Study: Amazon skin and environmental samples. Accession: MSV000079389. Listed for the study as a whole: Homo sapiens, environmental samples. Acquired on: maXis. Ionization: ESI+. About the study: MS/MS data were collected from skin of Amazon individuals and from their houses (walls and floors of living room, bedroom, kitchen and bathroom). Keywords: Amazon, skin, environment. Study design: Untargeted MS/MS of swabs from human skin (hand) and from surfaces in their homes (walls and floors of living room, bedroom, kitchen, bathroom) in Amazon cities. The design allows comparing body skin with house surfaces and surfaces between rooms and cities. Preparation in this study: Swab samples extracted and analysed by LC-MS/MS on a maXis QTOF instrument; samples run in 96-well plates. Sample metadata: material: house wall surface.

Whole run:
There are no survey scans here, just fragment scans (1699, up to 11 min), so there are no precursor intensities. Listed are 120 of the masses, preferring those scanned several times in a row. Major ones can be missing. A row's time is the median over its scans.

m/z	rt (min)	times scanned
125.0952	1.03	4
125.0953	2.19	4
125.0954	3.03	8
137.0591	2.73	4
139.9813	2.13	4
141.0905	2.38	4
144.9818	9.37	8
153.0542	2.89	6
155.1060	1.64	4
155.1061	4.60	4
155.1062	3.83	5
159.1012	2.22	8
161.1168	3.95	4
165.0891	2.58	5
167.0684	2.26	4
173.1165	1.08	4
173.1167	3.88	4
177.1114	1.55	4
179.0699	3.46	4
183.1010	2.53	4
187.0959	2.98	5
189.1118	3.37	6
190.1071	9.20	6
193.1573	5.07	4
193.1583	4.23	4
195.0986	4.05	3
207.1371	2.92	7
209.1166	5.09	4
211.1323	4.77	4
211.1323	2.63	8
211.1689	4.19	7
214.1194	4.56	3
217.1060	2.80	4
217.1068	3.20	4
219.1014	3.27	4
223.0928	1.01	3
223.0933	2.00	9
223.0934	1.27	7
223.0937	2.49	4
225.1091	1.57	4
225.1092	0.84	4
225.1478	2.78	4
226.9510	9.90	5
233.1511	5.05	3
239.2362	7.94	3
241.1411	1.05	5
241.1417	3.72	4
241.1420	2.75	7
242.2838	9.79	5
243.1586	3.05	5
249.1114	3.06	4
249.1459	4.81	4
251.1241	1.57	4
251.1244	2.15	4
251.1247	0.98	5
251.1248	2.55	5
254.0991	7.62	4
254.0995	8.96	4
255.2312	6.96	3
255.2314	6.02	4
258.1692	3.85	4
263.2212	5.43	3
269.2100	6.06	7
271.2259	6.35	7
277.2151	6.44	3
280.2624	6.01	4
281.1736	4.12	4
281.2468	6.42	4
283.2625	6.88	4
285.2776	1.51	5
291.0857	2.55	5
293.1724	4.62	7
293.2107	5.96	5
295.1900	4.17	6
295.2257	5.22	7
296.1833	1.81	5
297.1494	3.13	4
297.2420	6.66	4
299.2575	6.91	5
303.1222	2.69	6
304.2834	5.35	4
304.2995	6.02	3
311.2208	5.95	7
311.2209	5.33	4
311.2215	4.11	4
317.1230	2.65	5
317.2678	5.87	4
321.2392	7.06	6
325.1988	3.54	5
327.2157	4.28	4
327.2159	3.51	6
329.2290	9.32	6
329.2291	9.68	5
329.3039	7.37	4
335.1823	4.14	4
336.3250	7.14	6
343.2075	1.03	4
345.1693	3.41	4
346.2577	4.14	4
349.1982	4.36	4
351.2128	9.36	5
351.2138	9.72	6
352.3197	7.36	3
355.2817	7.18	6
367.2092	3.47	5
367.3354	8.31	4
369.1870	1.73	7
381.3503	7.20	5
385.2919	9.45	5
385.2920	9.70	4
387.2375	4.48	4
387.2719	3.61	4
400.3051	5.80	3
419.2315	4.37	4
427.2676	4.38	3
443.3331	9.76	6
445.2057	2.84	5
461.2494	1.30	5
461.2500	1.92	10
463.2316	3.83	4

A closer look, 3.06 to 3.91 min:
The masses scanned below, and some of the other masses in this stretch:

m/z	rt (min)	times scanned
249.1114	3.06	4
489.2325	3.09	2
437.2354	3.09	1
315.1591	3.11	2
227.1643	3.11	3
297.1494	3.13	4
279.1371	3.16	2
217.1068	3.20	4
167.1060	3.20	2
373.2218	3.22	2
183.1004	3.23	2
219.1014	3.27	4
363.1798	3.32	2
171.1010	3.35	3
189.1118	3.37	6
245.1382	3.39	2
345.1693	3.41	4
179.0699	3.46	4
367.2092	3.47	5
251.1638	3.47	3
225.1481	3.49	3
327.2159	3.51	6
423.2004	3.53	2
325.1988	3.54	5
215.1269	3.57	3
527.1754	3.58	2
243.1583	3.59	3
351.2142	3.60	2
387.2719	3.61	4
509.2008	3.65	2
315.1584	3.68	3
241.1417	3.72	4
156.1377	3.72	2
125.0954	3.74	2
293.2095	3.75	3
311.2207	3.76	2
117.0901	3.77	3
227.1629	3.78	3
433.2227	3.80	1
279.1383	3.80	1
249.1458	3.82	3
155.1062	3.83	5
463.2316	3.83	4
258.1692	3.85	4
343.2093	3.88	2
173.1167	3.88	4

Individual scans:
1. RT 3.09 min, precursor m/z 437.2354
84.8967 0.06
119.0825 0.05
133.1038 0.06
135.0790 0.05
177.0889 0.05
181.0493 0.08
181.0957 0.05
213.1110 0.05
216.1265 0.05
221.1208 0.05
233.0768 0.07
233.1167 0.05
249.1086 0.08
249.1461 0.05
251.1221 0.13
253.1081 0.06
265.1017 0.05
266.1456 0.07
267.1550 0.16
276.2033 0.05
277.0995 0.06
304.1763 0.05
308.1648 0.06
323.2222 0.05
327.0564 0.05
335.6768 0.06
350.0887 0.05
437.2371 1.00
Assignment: Ion formula probably C18H38NaO10+. This ion alone may not settle the call.

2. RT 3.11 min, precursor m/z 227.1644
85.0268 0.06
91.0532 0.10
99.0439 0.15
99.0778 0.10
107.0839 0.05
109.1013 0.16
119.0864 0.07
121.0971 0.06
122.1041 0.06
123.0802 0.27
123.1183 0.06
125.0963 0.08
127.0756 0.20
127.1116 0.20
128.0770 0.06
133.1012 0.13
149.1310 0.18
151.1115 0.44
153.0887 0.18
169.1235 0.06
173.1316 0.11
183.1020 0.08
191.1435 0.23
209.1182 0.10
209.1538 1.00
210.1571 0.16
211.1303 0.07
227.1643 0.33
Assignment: Composition C13H23O3+; not identified further. Estimated probability 1.00.
Annotated peaks: 91.0532 C7H7+; 99.0439 C5H7O2+; 109.1013 C8H13+; 119.0864 C9H11+; 123.0802 C8H11O+; 125.0963 C8H13O+; 127.0756 C7H11O2+; 127.1116 C8H15O+; 133.1012 C10H13+; 151.1115 C10H15O+ loss of C3H8O2; 173.1316 C13H17+ loss of 3 H2O; 183.1020 C10H15O3+ loss of C3H8; 191.1435 C13H19O+ loss of 2 H2O; 209.1538 C13H21O2+ loss of H2O; 227.1643 C13H23O3+ (precursor)

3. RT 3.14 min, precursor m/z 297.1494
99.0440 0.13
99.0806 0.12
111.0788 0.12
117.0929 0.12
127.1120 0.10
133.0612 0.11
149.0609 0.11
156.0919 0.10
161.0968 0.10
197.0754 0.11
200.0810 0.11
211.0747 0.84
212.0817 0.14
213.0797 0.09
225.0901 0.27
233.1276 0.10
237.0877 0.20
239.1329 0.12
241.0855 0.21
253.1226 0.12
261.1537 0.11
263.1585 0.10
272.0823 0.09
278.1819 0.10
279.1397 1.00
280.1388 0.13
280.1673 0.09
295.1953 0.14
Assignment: Composition C19H21O3+; not identified further. Estimated probability 0.97.
Annotated peaks: 99.0440 C5H7O2+; 99.0806 C6H11O+; 127.1120 C8H15O+; 161.0968 C11H13O+; 211.0747 C14H11O2+ loss of C5H10O; 225.0901 C15H13O2+ loss of C4H8O; 241.0855 C15H13O3+ loss of C4H8; 253.1226 C17H17O2+ loss of C2H4O; 279.1397 C19H19O2+ loss of H2O
Candidates for C19H20O3 [M+H]+, with the chance of each: Cryptotanshinone, CC1COC2=C1C(=O)C(=O)c1c2ccc2c1CCCC2(C)C: 6%; CC1CC2=C(O1)c1ccc3c(c1C(=O)C2=O)CCCC3(C)C: 4%; not listed: 90%

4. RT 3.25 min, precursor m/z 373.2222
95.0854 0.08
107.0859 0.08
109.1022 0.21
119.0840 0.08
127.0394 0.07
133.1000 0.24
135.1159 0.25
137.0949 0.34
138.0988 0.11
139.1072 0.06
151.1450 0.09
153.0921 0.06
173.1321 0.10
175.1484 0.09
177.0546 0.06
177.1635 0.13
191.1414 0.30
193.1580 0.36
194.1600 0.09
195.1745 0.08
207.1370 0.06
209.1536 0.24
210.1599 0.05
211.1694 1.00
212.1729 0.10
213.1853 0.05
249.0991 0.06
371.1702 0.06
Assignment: Ion C19H33O7+, likely [M+H]+ of C19H32O7; structure open. Estimated probability 0.95.
Annotated peaks: 95.0854 C7H11+; 107.0859 C8H11+; 109.1022 C8H13+; 127.0394 C6H7O3+; 135.1159 C10H15+; 153.0921 C9H13O2+; 173.1321 C13H17+; 175.1484 C13H19+; 177.0546 C10H9O3+; 177.1635 C13H21+; 193.1580 C13H21O+; 195.1745 C13H23O+; 207.1370 C13H19O2+; 209.1536 C13H21O2+; 211.1694 C13H23O2+; 213.1853 C13H25O2+

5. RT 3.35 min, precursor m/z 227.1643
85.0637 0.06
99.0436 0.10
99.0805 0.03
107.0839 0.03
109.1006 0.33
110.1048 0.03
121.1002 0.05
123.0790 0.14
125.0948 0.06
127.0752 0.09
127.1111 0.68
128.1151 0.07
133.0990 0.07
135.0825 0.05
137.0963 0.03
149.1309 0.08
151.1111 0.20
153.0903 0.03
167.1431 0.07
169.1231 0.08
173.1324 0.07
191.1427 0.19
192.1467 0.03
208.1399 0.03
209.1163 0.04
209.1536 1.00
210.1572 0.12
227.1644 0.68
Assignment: Composition C13H23O3+; not identified further. Estimated probability 1.00.
Annotated peaks: 85.0637 C5H9O+; 99.0436 C5H7O2+; 109.1006 C8H13+; 121.1002 C9H13+; 127.0752 C7H11O2+; 127.1111 C8H15O+; 151.1111 C10H15O+ loss of C3H8O2; 167.1431 C11H19O+ loss of C2H4O2; 169.1231 C10H17O2+ loss of C3H6O; 173.1324 C13H17+ loss of 3 H2O; 191.1427 C13H19O+ loss of 2 H2O; 209.1536 C13H21O2+ loss of H2O; 227.1644 C13H23O3+ (precursor)

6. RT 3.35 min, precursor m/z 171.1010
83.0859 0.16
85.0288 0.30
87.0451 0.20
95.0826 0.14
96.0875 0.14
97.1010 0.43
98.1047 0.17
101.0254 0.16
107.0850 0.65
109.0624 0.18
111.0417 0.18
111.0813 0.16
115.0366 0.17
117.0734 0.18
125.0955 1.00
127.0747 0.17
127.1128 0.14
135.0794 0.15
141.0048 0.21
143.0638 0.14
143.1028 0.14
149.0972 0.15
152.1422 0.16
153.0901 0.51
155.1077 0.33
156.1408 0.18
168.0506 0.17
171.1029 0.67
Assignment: Composition C9H15O3+; not identified further. Estimated probability 0.98.
Annotated peaks: 83.0859 C6H11+ loss of C3H4O3; 85.0288 C4H5O2+ loss of C5H10O; 87.0451 C4H7O2+ loss of C5H8O; 97.1010 C7H13+ loss of C2H2O3; 107.0850 C8H11+ loss of CH2O2 + H2O; 111.0813 C7H11O+ loss of C2H4O2; 125.0955 C8H13O+ loss of CH2O2; 127.0747 C7H11O2+ loss of C2H4O; 127.1128 C8H15O+ loss of CO2; 153.0901 C9H13O2+ loss of H2O; 171.1029 C9H15O3+ (precursor)

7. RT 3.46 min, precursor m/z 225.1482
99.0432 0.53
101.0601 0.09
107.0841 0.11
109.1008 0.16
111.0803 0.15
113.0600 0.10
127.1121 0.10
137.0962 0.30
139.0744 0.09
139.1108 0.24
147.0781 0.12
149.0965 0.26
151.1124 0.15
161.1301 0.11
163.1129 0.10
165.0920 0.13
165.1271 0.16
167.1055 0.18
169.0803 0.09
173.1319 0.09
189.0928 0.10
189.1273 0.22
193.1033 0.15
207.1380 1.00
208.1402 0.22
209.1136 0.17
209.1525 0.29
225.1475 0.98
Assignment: Composition C13H21O3+; not identified further. Estimated probability 0.98.
Annotated peaks: 99.0432 C5H7O2+; 101.0601 C5H9O2+; 109.1008 C8H13+; 111.0803 C7H11O+; 113.0600 C6H9O2+; 127.1121 C8H15O+ loss of C5H6O2; 137.0962 C9H13O+ loss of C4H8O2; 139.0744 C8H11O2+ loss of C5H10O; 139.1108 C9H15O+ loss of C4H6O2; 149.0965 C10H13O+ loss of C3H8O2; 151.1124 C10H15O+ loss of C3H6O2; 165.0920 C10H13O2+ loss of C3H8O; 165.1271 C11H17O+ loss of C2H4O2; 189.1273 C13H17O+ loss of 2 H2O; 207.1380 C13H19O2+ loss of H2O; 225.1475 C13H21O3+ (precursor)

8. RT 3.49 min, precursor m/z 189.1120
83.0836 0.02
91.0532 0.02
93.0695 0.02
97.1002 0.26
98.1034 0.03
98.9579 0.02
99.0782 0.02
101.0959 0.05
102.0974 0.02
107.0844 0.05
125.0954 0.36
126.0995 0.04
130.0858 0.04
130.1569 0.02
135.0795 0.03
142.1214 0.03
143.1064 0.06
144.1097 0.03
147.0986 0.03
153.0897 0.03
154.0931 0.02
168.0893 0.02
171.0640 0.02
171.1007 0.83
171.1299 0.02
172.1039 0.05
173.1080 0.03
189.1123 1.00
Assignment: [M+H]+ of Azelaic acid (C9H16O4); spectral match. O=C(O)CCCCCCCC(=O)O.
Annotated peaks: 91.0532 C7H7+; 93.0695 C7H9+; 97.1002 C7H13+ loss of C2H4O4; 101.0959 C6H13O+ loss of C3H4O3; 125.0954 C8H13O+ loss of CH2O2 + H2O; 135.0795 C9H11O+ loss of 3 H2O; 143.1064 C8H15O2+ loss of CH2O2; 171.1007 C9H15O3+ loss of H2O; 189.1123 C9H17O4+ (precursor)

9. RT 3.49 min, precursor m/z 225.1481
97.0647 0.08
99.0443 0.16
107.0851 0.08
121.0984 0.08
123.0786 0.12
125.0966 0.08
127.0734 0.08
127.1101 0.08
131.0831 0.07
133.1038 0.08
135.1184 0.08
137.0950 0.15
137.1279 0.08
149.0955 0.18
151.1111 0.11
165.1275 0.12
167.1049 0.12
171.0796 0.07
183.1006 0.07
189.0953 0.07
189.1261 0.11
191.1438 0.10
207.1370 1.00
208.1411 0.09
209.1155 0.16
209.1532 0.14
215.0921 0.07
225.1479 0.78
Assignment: Ion C13H21O3+, likely [M+H]+ of C13H20O3; structure open. Estimated probability 0.92.
Annotated peaks: 97.0647 C6H9O+; 99.0443 C5H7O2+; 107.0851 C8H11+; 125.0966 C8H13O+; 149.0955 C10H13O+ loss of C3H8O2; 151.1111 C10H15O+ loss of C3H6O2; 165.1275 C11H17O+ loss of C2H4O2; 183.1006 C10H15O3+ loss of C3H6; 207.1370 C13H19O2+ loss of H2O; 225.1479 C13H21O3+ (precursor)

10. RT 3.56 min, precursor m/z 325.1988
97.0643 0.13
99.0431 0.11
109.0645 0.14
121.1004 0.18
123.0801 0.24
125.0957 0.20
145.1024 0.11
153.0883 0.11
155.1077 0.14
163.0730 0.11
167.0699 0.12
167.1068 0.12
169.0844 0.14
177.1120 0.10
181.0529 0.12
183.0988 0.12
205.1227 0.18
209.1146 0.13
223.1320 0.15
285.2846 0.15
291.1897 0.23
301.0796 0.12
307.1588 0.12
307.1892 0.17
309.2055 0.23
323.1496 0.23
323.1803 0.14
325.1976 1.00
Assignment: Composition C16H30NaO5+; not identified further. This ion alone may not settle the call. Estimated probability 0.91.
Annotated peaks: 97.0643 C6H9O+; 99.0431 C5H7O2+; 109.0645 C7H9O+; 121.1004 C9H13+; 123.0801 C8H11O+; 125.0957 C8H13O+; 153.0883 C7H14NaO2+; 155.1077 C9H15O2+; 163.0730 C8H12NaO2+; 167.0699 C9H11O3+; 167.1068 C10H15O2+; 169.0844 C7H14NaO3+; 177.1120 C8H17O4+; 183.0988 C8H16NaO3+; 205.1227 C13H17O2+; 209.1146 C10H18NaO3+; 307.1892 C16H28NaO4+ loss of H2O; 325.1976 C16H30NaO5+ (precursor)

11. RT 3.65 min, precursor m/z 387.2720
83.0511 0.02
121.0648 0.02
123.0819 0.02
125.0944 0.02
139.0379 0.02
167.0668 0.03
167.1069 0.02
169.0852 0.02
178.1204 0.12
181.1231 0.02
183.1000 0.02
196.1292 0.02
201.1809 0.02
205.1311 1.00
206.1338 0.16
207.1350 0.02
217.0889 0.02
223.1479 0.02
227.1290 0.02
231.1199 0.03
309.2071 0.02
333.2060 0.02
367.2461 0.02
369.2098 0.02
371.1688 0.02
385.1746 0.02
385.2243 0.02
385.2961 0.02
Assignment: Composition C20H36N4NaO2+; not identified further. Estimated probability 0.98.
Annotated peaks: 178.1204 C9H17NNaO+; 205.1311 C10H18N2NaO+

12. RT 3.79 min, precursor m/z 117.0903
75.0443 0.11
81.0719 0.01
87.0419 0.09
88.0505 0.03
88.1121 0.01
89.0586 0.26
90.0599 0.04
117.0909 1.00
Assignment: Composition C6H13O2+; not identified further. This scan alone may not settle the call.

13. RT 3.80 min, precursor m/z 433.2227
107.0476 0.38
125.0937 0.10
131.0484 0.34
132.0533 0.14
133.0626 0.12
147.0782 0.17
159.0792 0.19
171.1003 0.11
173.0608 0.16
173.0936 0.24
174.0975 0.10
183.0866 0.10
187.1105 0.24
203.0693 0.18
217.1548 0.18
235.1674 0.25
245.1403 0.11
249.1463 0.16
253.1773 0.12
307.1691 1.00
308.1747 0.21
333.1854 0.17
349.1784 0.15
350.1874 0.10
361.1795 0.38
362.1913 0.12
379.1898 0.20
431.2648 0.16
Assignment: Ion C24H33O7+, likely [M+H]+ of C24H32O7; structure open. This scan alone may not settle the call. Estimated probability 0.70.
Annotated peaks: 131.0484 C9H7O+; 173.0608 C11H9O2+; 183.0866 C6H15O6+; 187.1105 C13H15O+; 203.0693 C12H11O3+; 307.1691 C21H23O2+; 333.1854 C23H25O2+; 349.1784 C23H25O3+; 361.1795 C24H25O3+; 379.1898 C24H27O4+ loss of 3 H2O
Candidates for C24H32O7 [M+H]+, with the chance of each: CCOC(=O)OC1(C(=O)CO)CCC2C3CCC4=CC(=O)C=CC4(C)C3C(O)CC21C: 15%; not listed: 85%

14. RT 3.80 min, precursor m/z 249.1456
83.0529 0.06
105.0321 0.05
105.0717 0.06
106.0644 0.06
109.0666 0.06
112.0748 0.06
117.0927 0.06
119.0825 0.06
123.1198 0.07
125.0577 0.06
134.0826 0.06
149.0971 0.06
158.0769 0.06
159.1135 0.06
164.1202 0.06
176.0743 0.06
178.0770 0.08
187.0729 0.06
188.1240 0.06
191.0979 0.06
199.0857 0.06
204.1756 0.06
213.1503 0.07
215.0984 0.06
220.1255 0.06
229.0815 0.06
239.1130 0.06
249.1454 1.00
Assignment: Ion formula probably C13H22NaO3+.

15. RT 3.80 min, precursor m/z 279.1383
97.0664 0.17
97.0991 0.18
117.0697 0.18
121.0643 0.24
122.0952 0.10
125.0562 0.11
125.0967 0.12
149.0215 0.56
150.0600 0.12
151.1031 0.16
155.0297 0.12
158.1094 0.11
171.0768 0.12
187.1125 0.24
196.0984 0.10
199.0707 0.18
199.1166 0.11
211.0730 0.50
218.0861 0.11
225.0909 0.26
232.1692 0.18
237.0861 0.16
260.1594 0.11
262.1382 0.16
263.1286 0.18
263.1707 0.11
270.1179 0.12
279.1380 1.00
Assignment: Ion formula probably C19H19O2+. This scan alone may not settle the call. Much of the strong signal is not assigned to this ion.

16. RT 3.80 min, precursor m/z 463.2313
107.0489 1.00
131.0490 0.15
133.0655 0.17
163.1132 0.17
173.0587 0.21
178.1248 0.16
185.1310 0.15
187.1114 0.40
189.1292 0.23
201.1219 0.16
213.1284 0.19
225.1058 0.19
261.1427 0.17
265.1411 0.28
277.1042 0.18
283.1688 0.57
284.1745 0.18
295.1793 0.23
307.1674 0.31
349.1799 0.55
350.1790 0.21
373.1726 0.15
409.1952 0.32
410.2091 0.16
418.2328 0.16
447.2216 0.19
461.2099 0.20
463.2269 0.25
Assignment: Composition C25H35O8+; not identified further. This scan alone may not settle the call.

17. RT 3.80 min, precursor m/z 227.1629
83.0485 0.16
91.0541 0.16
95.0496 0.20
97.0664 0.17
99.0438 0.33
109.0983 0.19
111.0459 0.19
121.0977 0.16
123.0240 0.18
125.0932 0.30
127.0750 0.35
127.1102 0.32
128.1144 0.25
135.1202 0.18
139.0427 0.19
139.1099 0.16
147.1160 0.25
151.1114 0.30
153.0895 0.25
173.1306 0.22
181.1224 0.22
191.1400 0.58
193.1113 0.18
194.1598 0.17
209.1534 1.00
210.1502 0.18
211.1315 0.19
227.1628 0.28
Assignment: Composition C13H23O3+; not identified further. This scan alone may not settle the call.

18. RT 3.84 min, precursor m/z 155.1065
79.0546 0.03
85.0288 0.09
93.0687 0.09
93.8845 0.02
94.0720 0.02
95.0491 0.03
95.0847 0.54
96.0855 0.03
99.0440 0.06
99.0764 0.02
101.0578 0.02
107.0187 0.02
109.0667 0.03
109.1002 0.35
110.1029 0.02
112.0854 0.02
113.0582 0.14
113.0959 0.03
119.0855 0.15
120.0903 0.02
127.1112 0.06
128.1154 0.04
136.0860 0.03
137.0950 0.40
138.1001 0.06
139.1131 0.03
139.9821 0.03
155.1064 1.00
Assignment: Composition C9H15O2+; not identified further. Estimated probability 1.00.
Annotated peaks: 79.0546 C6H7+ loss of C3H8O2; 85.0288 C4H5O2+ loss of C5H10; 95.0491 C6H7O+ loss of C3H8O; 95.0847 C7H11+ loss of C2H4O2; 99.0440 C5H7O2+ loss of C4H8; 109.1002 C8H13+ loss of CH2O2; 113.0959 C7H13O+ loss of C2H2O; 119.0855 C9H11+ loss of 2 H2O; 127.1112 C8H15O+ loss of CO; 137.0950 C9H13O+ loss of H2O; 155.1064 C9H15O2+ (precursor)

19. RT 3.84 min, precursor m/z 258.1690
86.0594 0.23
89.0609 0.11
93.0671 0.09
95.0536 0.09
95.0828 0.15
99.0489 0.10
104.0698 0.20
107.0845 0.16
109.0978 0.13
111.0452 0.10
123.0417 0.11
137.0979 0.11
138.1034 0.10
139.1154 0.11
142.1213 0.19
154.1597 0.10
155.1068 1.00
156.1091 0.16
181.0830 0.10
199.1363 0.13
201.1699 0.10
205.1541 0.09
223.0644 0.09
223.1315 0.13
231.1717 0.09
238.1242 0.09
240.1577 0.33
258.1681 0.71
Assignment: Ion C13H24NO4+, likely [M+H]+ of C13H23NO4; structure open. This scan alone may not settle the call. Estimated probability 0.75.
Annotated peaks: 86.0594 C4H8NO+; 104.0698 C4H10NO2+; 107.0845 C8H11+; 154.1597 C10H20N+; 155.1068 C9H15O2+; 223.1315 C13H19O3+ loss of H2O + NH3; 258.1681 C13H24NO4+ (precursor)

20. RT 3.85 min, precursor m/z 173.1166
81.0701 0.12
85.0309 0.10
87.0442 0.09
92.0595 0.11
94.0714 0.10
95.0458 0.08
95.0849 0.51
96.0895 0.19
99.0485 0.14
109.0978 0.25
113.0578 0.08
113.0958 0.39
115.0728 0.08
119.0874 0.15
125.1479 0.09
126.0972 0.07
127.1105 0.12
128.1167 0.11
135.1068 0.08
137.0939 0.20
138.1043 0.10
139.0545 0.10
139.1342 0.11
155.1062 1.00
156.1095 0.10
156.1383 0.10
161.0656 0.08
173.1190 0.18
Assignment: Ion formula probably C9H17O3+. This scan alone may not settle the call. Estimated probability 0.71.
Annotated peaks: 81.0701 C6H9+ loss of C3H8O3; 87.0442 C4H7O2+ loss of C5H10O; 95.0849 C7H11+ loss of C2H6O3; 113.0958 C7H13O+ loss of C2H4O2; 155.1062 C9H15O2+ loss of H2O; 173.1190 C9H17O3+ (precursor)
Candidates for C9H16O3 [M+H]+, with the chance of each: 4-oxononanoic acid, CCCCCC(=O)CCC(=O)O: 13%; 6-(2-hydroxybutyl)oxan-2-one, CCC(O)CC1CCCC(=O)O1: 4%; not listed: 83%

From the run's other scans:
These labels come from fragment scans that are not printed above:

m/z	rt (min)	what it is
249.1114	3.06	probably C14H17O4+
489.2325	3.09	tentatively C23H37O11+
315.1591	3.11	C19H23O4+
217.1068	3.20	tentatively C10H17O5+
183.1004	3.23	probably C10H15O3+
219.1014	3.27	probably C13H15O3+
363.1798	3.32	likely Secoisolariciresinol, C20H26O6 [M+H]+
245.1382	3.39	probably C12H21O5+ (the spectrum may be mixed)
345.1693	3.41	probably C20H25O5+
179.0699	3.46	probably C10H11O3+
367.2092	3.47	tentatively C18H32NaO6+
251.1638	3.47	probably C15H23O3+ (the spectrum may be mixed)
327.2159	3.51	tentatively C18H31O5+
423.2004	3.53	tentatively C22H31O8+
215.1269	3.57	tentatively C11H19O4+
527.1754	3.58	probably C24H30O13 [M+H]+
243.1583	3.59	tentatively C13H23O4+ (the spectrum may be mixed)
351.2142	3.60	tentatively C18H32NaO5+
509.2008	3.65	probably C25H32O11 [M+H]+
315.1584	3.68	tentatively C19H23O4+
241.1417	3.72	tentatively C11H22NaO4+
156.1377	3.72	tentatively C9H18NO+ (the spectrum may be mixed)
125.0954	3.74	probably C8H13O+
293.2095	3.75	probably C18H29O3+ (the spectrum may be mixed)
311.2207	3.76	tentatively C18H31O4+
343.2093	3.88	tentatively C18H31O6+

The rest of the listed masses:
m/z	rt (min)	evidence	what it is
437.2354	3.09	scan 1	tentatively C18H38NaO10+
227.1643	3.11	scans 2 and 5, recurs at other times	C13H23O3+ (perhaps background, or a peak's tail)
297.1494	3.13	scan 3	C19H21O3+
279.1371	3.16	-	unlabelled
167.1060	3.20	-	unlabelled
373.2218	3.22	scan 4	probably C19H32O7 [M+H]+
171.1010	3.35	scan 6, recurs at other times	C9H15O3+ (perhaps background, or a peak's tail)
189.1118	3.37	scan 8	putatively Azelaic acid, C9H16O4 [M+H]+
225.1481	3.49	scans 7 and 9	probably C13H20O3 [M+H]+
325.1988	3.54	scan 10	probably C16H30NaO5+
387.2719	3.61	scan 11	C20H36N4NaO2+
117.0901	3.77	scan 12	probably C6H13O2+
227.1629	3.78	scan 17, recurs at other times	probably C13H23O3+ (perhaps background, or a peak's tail)
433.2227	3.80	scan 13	probably C24H32O7 [M+H]+
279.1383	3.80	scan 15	tentatively C19H19O2+ (the spectrum may be mixed)
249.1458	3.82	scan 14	tentatively C13H22NaO3+
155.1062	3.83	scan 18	C9H15O2+
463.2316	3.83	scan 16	probably C25H35O8+
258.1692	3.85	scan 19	probably C13H23NO4 [M+H]+
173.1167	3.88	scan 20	tentatively C9H17O3+